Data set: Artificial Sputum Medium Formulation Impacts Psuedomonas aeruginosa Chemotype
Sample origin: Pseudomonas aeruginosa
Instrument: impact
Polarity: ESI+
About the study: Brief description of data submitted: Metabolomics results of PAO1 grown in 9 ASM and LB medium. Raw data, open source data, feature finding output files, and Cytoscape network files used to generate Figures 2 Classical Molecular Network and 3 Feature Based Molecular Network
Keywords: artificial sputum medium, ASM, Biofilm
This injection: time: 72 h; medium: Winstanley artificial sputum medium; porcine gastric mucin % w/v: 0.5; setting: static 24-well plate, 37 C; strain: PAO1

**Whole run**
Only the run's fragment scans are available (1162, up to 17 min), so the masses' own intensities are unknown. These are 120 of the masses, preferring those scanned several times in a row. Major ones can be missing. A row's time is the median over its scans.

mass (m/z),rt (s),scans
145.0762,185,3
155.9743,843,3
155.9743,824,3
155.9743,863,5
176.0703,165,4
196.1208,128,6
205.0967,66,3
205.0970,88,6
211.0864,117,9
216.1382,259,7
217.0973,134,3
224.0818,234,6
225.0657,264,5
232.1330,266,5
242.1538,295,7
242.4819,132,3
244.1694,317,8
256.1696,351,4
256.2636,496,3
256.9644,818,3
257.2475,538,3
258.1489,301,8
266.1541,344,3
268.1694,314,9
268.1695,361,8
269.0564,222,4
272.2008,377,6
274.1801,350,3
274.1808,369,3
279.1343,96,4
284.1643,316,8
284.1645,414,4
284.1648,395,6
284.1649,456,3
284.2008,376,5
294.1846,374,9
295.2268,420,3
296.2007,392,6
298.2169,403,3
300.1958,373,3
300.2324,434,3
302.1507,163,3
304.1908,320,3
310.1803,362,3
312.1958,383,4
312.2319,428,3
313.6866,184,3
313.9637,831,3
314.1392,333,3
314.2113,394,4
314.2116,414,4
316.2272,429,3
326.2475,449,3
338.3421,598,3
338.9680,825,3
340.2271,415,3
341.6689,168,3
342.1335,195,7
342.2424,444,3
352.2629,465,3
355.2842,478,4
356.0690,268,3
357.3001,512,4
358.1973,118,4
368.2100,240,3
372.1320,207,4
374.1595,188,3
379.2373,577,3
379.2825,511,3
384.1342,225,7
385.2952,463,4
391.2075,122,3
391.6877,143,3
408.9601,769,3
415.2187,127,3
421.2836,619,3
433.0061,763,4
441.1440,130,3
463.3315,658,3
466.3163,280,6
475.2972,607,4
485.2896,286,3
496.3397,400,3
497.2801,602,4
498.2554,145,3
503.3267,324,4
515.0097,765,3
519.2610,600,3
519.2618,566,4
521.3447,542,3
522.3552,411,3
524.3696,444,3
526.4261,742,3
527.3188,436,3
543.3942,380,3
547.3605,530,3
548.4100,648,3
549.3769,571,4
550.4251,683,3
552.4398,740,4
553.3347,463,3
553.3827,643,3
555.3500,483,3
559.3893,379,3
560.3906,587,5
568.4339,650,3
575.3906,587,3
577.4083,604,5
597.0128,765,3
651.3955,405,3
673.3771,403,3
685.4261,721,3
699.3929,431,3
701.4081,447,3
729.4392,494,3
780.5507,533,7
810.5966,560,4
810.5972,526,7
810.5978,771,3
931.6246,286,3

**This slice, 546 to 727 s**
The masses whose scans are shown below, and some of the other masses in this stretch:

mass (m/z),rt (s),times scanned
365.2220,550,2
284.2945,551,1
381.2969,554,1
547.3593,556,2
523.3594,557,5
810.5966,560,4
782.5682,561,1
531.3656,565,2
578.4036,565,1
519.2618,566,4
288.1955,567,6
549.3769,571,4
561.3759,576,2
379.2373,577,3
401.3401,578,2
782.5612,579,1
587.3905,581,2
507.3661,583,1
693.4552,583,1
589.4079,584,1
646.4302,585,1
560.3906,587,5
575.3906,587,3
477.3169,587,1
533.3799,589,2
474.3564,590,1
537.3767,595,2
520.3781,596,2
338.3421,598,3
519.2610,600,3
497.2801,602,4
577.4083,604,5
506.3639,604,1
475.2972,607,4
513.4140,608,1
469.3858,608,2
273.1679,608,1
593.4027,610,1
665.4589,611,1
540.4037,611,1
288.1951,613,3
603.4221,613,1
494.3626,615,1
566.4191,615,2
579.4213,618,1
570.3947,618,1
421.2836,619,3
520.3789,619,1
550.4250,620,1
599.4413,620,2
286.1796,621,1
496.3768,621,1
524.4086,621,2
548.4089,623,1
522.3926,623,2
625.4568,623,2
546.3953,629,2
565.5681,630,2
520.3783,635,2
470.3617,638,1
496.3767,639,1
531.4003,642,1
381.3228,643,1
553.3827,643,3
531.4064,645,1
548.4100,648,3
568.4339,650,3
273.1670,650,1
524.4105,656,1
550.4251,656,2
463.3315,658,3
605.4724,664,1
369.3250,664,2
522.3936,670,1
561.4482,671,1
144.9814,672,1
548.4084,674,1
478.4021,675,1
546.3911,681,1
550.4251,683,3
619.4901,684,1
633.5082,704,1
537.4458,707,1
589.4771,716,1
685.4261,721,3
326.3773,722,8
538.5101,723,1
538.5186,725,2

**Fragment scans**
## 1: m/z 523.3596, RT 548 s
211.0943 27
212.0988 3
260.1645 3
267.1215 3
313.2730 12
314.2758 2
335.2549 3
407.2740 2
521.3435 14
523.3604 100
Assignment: Best ion formula, uncertain: C28H52NaO7+.
Assigned peaks: 211.0943: C9H16NaO4+; 313.2730: C19H37O3+; 335.2549: C19H36NaO3+; 523.3604: C28H52NaO7+ precursor

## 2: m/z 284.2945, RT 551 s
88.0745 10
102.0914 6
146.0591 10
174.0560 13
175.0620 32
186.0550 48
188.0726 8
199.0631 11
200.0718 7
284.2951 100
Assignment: Best ion formula, uncertain: C18H38NO+.

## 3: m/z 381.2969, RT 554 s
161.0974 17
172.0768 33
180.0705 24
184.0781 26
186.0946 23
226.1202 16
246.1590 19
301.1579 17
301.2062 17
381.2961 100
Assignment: The ion is C21H42NaO4+. Another ion of the same compound would help confirm this. Some main peaks are unassigned, so the spectrum may be mixed.

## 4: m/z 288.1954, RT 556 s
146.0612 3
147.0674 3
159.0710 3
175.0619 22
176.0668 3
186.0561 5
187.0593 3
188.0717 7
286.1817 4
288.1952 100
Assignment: The ion is C18H26NO2+. A better scan would help confirm this.

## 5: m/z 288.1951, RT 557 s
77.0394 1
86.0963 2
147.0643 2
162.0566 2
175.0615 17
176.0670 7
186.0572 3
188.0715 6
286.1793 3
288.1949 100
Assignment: The ion is C18H26NO2+. A better scan would help confirm this.

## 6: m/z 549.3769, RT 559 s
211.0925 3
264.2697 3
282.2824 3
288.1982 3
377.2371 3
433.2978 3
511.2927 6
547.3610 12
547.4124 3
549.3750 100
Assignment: Best ion formula, uncertain: C32H53O7+. A better scan would help confirm this.

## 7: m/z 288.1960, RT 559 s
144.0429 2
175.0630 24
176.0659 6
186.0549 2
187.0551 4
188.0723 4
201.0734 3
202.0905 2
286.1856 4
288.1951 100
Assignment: The ion is C18H26NO2+. A better scan would help confirm this.

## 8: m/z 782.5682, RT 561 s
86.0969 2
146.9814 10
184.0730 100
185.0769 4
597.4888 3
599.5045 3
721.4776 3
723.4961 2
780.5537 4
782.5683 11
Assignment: Best ion formula, uncertain: C44H81NO8P+.
Assigned peaks: 184.0730: C5H15NO4P+; 782.5683: C44H81NO8P+ precursor

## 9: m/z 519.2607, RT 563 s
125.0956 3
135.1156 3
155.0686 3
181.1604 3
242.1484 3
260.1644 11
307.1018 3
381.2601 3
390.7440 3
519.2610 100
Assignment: No formula scored well. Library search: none.

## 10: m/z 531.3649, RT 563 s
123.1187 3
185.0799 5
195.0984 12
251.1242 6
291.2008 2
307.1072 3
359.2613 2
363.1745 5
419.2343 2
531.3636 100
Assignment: Best ion formula, uncertain: C30H52NaO6+.

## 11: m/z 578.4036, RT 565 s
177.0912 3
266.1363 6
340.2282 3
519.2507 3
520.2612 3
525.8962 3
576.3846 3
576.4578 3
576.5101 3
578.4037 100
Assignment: No formula scored well. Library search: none.

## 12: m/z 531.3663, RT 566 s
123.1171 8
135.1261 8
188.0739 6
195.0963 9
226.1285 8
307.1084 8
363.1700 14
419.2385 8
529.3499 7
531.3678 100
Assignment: Best ion formula, uncertain: C30H52NaO6+. A better scan would help confirm this.

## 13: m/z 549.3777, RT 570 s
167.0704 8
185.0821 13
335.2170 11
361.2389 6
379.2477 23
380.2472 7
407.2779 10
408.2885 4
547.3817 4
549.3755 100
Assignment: Best ion formula, uncertain: C32H53O7+. A better scan would help confirm this.
Assigned peaks: 167.0704: C9H11O3+; 361.2389: C22H33O4+; 379.2477: C22H35O5+; 407.2779: C24H39O5+; 408.2885: C24H40O5+•; 549.3755: C32H53O7+ precursor

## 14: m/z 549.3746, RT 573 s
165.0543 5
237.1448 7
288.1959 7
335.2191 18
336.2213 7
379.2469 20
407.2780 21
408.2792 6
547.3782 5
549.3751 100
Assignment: No formula scored well. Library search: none.

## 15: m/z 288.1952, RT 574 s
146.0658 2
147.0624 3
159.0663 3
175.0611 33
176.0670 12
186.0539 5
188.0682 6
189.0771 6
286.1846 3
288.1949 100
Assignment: The ion is C18H26NO2+. A better scan would help confirm this.

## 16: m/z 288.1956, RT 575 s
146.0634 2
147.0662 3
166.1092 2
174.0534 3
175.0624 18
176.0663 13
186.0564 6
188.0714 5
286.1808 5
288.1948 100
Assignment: The ion is C18H26NO2+. A better scan would help confirm this.

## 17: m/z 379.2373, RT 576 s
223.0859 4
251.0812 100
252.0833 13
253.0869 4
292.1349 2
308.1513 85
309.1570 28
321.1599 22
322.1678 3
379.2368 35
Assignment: Tentatively 1,4-bis(pentylamino)anthracene-9,10-dione, CCCCCNc1ccc(NCCCCC)c2c1C(=O)c1ccccc1C2=O (C24H30N2O2, [M+H]+).
Candidates for C24H30N2O2 [M+H]+, with the chance of each: 1,4-bis(pentylamino)anthracene-9,10-dione, CCCCCNc1ccc(NCCCCC)c2c1C(=O)c1ccccc1C2=O (0.51); 1,4-bis(3-methylbutylamino)anthracene-9,10-dione, CC(C)CCNc1ccc(NCCC(C)C)c2c1C(=O)c1ccccc1C2=O (0.10); none of these (0.39)
Assigned peaks: 251.0812: C15H11N2O2+; 308.1513: C19H20N2O2+•; 321.1599: C20H21N2O2+ loss of C4H10; 379.2368: C24H31N2O2+ precursor

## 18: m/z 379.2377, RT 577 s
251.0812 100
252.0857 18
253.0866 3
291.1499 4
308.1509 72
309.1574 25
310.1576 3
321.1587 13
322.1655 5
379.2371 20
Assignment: Tentatively 1,4-bis(pentylamino)anthracene-9,10-dione, CCCCCNc1ccc(NCCCCC)c2c1C(=O)c1ccccc1C2=O (C24H30N2O2, [M+H]+).
Candidates for C24H30N2O2 [M+H]+, with the chance of each: 1,4-bis(pentylamino)anthracene-9,10-dione, CCCCCNc1ccc(NCCCCC)c2c1C(=O)c1ccccc1C2=O (0.51); 1,4-bis(3-methylbutylamino)anthracene-9,10-dione, CC(C)CCNc1ccc(NCCC(C)C)c2c1C(=O)c1ccccc1C2=O (0.10); none of these (0.39)
Assigned peaks: 251.0812: C15H11N2O2+; 291.1499: C19H19N2O+ loss of C5H12O; 308.1509: C19H20N2O2+•; 321.1587: C20H21N2O2+ loss of C4H10; 379.2371: C24H31N2O2+ precursor

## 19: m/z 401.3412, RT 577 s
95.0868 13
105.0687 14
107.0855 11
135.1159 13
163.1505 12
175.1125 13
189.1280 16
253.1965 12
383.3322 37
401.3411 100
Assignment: The ion is C27H45O2+.

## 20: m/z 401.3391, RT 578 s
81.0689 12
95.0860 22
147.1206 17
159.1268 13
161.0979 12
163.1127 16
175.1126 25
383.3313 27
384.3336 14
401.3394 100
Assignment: Best ion formula, uncertain: C27H45O2+.

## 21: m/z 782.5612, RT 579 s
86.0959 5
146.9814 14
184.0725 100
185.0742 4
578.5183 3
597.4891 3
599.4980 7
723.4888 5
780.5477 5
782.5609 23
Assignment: Best ion formula, uncertain: C42H82NNaO8P+.
Assigned peaks: 86.0959: C5H12N+; 146.9814: C2H5NaO4P+; 723.4888: C39H73NaO8P+ loss of C3H9N; 782.5609: C42H82NNaO8P+ precursor

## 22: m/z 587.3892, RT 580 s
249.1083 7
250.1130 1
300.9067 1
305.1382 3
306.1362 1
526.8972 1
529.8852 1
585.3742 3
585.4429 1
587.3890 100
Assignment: Best ion formula, uncertain: C33H56NaO7+. A better scan would help confirm this.

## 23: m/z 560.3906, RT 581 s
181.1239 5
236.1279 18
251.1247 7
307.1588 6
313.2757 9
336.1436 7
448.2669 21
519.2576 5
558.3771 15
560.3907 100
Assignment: Best ion formula, uncertain: C33H54NO6+. A better scan would help confirm this.
Assigned peaks: 236.1279: C13H18NO3+; 313.2757: C22H35N+•; 336.1436: C17H22NO6+; 448.2669: C25H38NO6+; 560.3907: C33H54NO6+ precursor

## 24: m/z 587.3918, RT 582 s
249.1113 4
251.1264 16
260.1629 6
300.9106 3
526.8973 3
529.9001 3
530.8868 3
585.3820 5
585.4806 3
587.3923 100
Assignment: Best ion formula, uncertain: C33H56NaO7+. A better scan would help confirm this.

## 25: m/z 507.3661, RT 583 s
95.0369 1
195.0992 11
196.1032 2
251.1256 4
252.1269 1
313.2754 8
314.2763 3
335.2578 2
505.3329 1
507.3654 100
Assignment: Best ion formula, uncertain: C28H52NaO6+.
Assigned peaks: 195.0992: C9H16NaO3+; 251.1256: C12H20NaO4+; 313.2754: C19H37O3+; 335.2578: C21H35O3+; 507.3654: C28H52NaO6+ precursor

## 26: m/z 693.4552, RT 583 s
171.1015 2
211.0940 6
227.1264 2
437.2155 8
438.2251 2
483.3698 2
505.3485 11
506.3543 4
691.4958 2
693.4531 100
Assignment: Best ion formula, uncertain: C37H66NaO10+.
Assigned peaks: 171.1015: C9H15O3+; 211.0940: C9H16NaO4+; 437.2155: C21H34NaO8+; 483.3698: C28H51O6+; 505.3485: C28H50NaO6+; 693.4531: C37H66NaO10+ precursor

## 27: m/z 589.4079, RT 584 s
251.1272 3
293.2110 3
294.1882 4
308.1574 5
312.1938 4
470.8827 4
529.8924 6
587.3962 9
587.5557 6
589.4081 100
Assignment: Best ion formula, uncertain: C35H57O7+. A better scan would help confirm this.

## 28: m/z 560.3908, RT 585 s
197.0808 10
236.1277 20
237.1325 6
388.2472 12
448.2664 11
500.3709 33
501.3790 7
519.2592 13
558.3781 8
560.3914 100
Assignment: C31H55NNaO6+; most likely C31H55NO6 as [M+Na]+. No structure assigned. A better scan would help confirm this.
Assigned peaks: 197.0808: C10H13O4+; 236.1277: C13H18NO3+; 388.2472: C21H35NNaO4+; 448.2664: C23H39NNaO6+; 500.3709: C29H51NNaO4+ loss of C2H4O2; 560.3914: C31H55NNaO6+ precursor

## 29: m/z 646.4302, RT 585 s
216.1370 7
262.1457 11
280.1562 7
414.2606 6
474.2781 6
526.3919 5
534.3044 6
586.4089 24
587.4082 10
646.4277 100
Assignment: Best ion formula, uncertain: C35H61NNaO8+.
Assigned peaks: 414.2606: C23H37NNaO4+; 526.3919: C33H52NO4+; 534.3044: C27H45NNaO8+; 646.4277: C35H61NNaO8+ precursor

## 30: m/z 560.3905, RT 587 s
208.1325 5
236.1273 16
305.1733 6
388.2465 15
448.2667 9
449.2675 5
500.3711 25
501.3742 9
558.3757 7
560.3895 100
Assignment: C31H55NNaO6+; most likely C31H55NO6 as [M+Na]+. No structure assigned.
Assigned peaks: 208.1325: C12H18NO2+; 236.1273: C13H18NO3+; 388.2465: C21H35NNaO4+; 448.2667: C23H39NNaO6+; 500.3711: C29H51NNaO4+ loss of C2H4O2; 560.3895: C31H55NNaO6+ precursor

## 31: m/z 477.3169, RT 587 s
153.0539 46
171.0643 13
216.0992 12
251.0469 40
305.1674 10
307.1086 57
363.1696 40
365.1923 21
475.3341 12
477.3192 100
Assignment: Best ion formula, uncertain: C26H46NaO6+. A better scan would help confirm this.

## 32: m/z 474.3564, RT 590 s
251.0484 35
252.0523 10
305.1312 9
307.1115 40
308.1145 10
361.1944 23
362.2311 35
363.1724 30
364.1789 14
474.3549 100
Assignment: Best ion formula, uncertain: C29H48NO4+. A better scan would help confirm this.

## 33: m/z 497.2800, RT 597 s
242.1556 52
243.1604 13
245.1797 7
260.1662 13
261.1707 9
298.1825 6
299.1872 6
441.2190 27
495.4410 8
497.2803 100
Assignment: C24H41N4O5S+; most likely C24H40N4O5S as [M+H]+. No structure assigned. A better scan would help confirm this.
Candidates for C24H40N4O5S [M+H]+, with the chance of each: Cc1c(C)c(S(=O)(=O)NC(N)=NCCCC(N)C(=O)OC(C)(C)C)c(C)c2c1OC(C)(C)CC2 (0.34); none of these (0.66)
Assigned peaks: 245.1797: C11H25N4S+; 298.1825: C16H28NO2S+; 299.1872: C17H23N4O+; 441.2190: C20H33N4O5S+ loss of C4H8; 497.2803: C24H41N4O5S+ precursor

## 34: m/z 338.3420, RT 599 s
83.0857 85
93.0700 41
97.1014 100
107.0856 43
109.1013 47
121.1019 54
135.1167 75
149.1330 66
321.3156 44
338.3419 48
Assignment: C22H44NO+; most likely C22H43NO as [M+H]+. No structure assigned. Likely class: Fatty Acyls.
Assigned peaks: 83.0857: C6H11+; 93.0700: C7H9+; 97.1014: C7H13+; 107.0856: C8H11+; 109.1013: C8H13+; 121.1019: C9H13+; 135.1167: C10H15+; 149.1330: C11H17+; 321.3156: C22H41O+ loss of NH3; 338.3419: C22H44NO+ precursor

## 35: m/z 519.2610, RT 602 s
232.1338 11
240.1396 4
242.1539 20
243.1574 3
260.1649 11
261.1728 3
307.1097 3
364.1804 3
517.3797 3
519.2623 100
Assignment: Comes out with scan 33, and together they fit one molecule, C24H40N4O5S, as [M+H]+ there and [M+Na]+ here. So this ion is probably C24H40N4NaO5S+.
Assigned peaks: 232.1338: C14H18NO2+; 260.1649: C16H22NO2+; 519.2623: C24H40N4NaO5S+ precursor

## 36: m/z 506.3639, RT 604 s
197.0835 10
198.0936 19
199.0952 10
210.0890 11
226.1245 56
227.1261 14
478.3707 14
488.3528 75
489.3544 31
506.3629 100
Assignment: Precursor loses H2O to 488.3528, CO to 478.3707. No formula scored well. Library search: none.

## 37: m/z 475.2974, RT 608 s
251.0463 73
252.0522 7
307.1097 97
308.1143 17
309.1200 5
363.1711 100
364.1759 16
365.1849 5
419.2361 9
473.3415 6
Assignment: C28H44O4P+; most likely C28H43O4P as [M+H]+. No structure assigned.
Assigned peaks: 251.0463: C12H12O4P+; 307.1097: C16H20O4P+; 363.1711: C20H28O4P+; 419.2361: C24H36O4P+ loss of C4H8

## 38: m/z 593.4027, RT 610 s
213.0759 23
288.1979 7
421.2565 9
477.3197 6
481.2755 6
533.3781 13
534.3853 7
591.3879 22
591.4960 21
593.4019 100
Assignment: Best ion formula, uncertain: C32H58NaO8+.
Candidates for C32H58O8 [M+Na]+, with the chance of each: tris(2-ethylhexyl) 2-acetyloxypropane-1,2,3-tricarboxylate, CCCCC(CC)COC(=O)CC(CC(=O)OCC(CC)CCCC)(OC(C)=O)C(=O)OCC(CC)CCCC (0.45); none of these (0.55)
Assigned peaks: 213.0759: C10H13O5+; 421.2565: C22H38NaO6+; 477.3197: C26H46NaO6+; 481.2755: C24H42NaO8+; 533.3781: C30H54NaO6+ loss of C2H4O2; 593.4019: C32H58NaO8+ precursor

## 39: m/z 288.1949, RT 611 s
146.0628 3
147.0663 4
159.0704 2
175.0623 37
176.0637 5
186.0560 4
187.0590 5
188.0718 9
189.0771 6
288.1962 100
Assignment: The ion is C18H26NO2+. A better scan would help confirm this.
Assigned peaks: 175.0623: C10H9NO2+•; 288.1962: C18H26NO2+ precursor

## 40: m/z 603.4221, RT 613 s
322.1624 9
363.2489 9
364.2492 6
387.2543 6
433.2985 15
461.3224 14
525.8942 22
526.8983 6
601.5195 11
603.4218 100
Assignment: Best ion formula, uncertain: C36H59O7+. A better scan would help confirm this.

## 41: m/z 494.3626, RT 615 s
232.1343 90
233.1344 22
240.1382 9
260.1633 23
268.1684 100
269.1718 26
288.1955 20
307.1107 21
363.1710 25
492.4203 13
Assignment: Ranked ion formulas (unconfirmed): C32H48NO3+ 0.51. If right, neutral C32H47NO3, [M+H]+. If C32H48NO3+: fragment formulas: 288.1955 C18H26NO2+, 268.1684 C18H22NO+, 260.1633 C16H22NO2+, 240.1382 C16H18NO+, 232.1343 C14H18NO2+. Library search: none.

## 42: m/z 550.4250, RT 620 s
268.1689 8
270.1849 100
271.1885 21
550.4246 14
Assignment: Best ion formula, uncertain: C36H56NO3+.
Candidates for C36H55NO3 [M+H]+, with the chance of each: CCCCCC=CCC=CCCCCCCCC(=O)OCCCCCCCCCc1cc(=O)c2ccccc2[nH]1 (in silico) (0.11); none of these (0.89)
Assigned peaks: 268.1689: C18H22NO+; 270.1849: C18H24NO+; 550.4246: C36H56NO3+ precursor

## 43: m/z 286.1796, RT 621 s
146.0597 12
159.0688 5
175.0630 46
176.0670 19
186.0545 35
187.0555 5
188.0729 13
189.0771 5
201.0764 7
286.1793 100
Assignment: C18H24NO2+; most likely C18H23NO2 as [M+H]+. No structure assigned. A better scan would help confirm this.
Candidates for C18H23NO2 [M+H]+, with the chance of each: 1-hydroxy-2-(non-1-en-1-yl)quinolin-4-one, CCCCCCCC=Cc1cc(=O)c2ccccc2n1O (0.12); 3-(3-cyclohexylpropyl)-4-hydroxy-1H-quinolin-2-one, O=c1[nH]c2ccccc2c(O)c1CCCC1CCCCC1 (0.03); 1-hydroxy-2-[(E)-non-2-enyl]quinolin-4-one, CCCCCCC=CCc1cc(=O)c2ccccc2n1O (0.03); none of these (0.82)
Assigned peaks: 146.0597: C9H8NO+; 175.0630: C10H9NO2+•; 186.0545: C11H8NO2+; 286.1793: C18H24NO2+ precursor

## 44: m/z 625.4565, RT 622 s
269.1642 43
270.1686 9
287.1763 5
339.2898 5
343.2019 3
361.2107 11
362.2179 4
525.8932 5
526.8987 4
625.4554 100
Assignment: Ranked ion formulas (unconfirmed): C38H61N2O5+ 0.15. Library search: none.

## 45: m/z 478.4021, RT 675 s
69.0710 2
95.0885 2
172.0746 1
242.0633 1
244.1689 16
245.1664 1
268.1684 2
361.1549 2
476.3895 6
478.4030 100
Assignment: Ranked ion formulas (unconfirmed): C33H52NO+ 0.51. If C33H52NO+: assigned product ions: 268.1684 C18H22NO+, 244.1689 C16H22NO+, 172.0746 C11H10NO+. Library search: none.

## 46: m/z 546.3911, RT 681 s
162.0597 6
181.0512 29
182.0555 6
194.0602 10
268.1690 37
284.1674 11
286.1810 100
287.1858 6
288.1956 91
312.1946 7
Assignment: Ranked ion formulas (unconfirmed): C27H58NNaO6P+ 0.11. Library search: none.

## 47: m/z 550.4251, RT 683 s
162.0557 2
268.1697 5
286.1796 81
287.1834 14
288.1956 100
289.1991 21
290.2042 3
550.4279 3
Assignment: Ranked ion formulas (unconfirmed): C29H61NO6P+ 0.12. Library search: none.

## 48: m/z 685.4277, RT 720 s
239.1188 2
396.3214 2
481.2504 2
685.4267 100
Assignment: Best ion formula, uncertain: C38H62NaO9+. A better scan would help confirm this.

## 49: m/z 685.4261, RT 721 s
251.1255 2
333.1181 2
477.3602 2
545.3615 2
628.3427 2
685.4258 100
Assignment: Best ion formula, uncertain: C38H62NaO9+. A better scan would help confirm this.
Assigned peaks: 251.1255: C12H20NaO4+; 333.1181: C14H21O9+; 477.3602: C29H49O5+; 545.3615: C36H49O4+; 685.4258: C38H62NaO9+ precursor

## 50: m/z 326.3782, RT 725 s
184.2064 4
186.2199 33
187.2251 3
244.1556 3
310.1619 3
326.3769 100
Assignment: [M]+ of C22H48N; a weak lead is Didecyl-dimethylammonium, CCCCCCCCCC[N+](C)(C)CCCCCCCCCC or something close to it.

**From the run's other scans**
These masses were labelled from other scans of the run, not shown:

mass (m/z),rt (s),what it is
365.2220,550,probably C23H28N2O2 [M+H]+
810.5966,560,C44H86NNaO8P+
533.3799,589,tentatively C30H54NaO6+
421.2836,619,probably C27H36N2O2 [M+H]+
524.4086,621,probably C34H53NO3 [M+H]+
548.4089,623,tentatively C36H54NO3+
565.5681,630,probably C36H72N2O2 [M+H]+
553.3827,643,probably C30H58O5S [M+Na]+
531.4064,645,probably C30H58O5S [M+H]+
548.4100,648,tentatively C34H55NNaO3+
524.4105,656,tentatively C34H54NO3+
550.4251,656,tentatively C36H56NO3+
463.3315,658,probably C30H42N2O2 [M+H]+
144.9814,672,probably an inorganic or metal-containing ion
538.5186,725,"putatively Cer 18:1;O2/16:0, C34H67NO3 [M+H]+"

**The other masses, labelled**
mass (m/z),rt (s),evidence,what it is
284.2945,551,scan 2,tentatively C18H38NO+
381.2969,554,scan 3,probably C21H42NaO4+ (the spectrum may be mixed)
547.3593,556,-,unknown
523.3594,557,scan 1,tentatively C28H52NaO7+
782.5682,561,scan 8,tentatively C44H81NO8P+
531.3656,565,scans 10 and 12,tentatively C30H52NaO6+
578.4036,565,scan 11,unknown
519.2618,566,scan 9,unknown
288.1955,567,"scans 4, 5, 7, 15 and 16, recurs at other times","probably C18H26NO2+ (perhaps background, or a peak's tail)"
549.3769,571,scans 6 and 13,tentatively C32H53O7+
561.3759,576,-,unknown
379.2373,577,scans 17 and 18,"tentatively 1,4-bis(pentylamino)anthracene-9,10-dione, C24H30N2O2 [M+H]+, usually a lab contaminant"
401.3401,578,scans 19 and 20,probably C27H45O2+
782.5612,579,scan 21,tentatively C42H82NNaO8P+
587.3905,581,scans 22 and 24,tentatively C33H56NaO7+
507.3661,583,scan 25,tentatively C28H52NaO6+
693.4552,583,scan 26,tentatively C37H66NaO10+
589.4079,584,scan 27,tentatively C35H57O7+
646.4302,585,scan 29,tentatively C35H61NNaO8+
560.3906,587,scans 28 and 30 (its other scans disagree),probably C31H55NO6 [M+Na]+
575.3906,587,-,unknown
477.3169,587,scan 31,tentatively C26H46NaO6+
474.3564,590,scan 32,tentatively C29H48NO4+
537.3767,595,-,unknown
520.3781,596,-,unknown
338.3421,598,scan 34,probably C22H43NO [M+H]+
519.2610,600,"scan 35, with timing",probably [M+Na]+ of the molecule that gives 497.2801 (C24H40N4O5S)
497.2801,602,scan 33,probably C24H40N4O5S [M+H]+
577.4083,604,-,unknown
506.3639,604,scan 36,unknown
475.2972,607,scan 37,probably C28H43O4P [M+H]+
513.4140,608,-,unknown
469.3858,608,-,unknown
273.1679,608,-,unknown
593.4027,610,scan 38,tentatively C32H58NaO8+
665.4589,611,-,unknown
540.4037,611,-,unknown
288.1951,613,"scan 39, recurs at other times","probably C18H26NO2+ (perhaps background, or a peak's tail)"
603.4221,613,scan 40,tentatively C36H59O7+
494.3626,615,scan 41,unknown
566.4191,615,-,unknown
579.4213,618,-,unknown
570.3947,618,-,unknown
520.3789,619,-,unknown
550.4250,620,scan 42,tentatively C36H56NO3+
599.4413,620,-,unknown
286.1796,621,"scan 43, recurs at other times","probably C18H23NO2 [M+H]+ (perhaps background, or a peak's tail)"
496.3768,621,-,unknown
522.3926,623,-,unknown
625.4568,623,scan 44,unknown
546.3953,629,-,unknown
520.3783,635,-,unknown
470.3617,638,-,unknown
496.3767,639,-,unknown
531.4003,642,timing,probably [M+H]+ of the molecule that gives 553.3827 (C30H58O5S)
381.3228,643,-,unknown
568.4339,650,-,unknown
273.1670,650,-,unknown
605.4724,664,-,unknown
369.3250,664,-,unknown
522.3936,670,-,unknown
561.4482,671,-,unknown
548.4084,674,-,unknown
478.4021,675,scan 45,unknown
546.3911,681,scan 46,unknown
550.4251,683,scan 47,unknown
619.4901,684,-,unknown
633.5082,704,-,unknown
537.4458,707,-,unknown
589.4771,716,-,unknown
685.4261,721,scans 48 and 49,tentatively C38H62NaO9+
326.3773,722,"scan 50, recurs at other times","tentatively Didecyl-dimethylammonium or an isomer, C22H48N [M]+, usually a lab contaminant (perhaps background, or a peak's tail)"
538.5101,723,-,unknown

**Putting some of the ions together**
- At 602 s, 2 masses probably come from one molecule, C24H40N4O5S: 497.2801 [M+H]+ and 519.2610 [M+Na]+.
- At 643 s, 2 masses probably come from one molecule, C30H58O5S: 553.3827 [M+Na]+ and 531.4003 [M+H]+.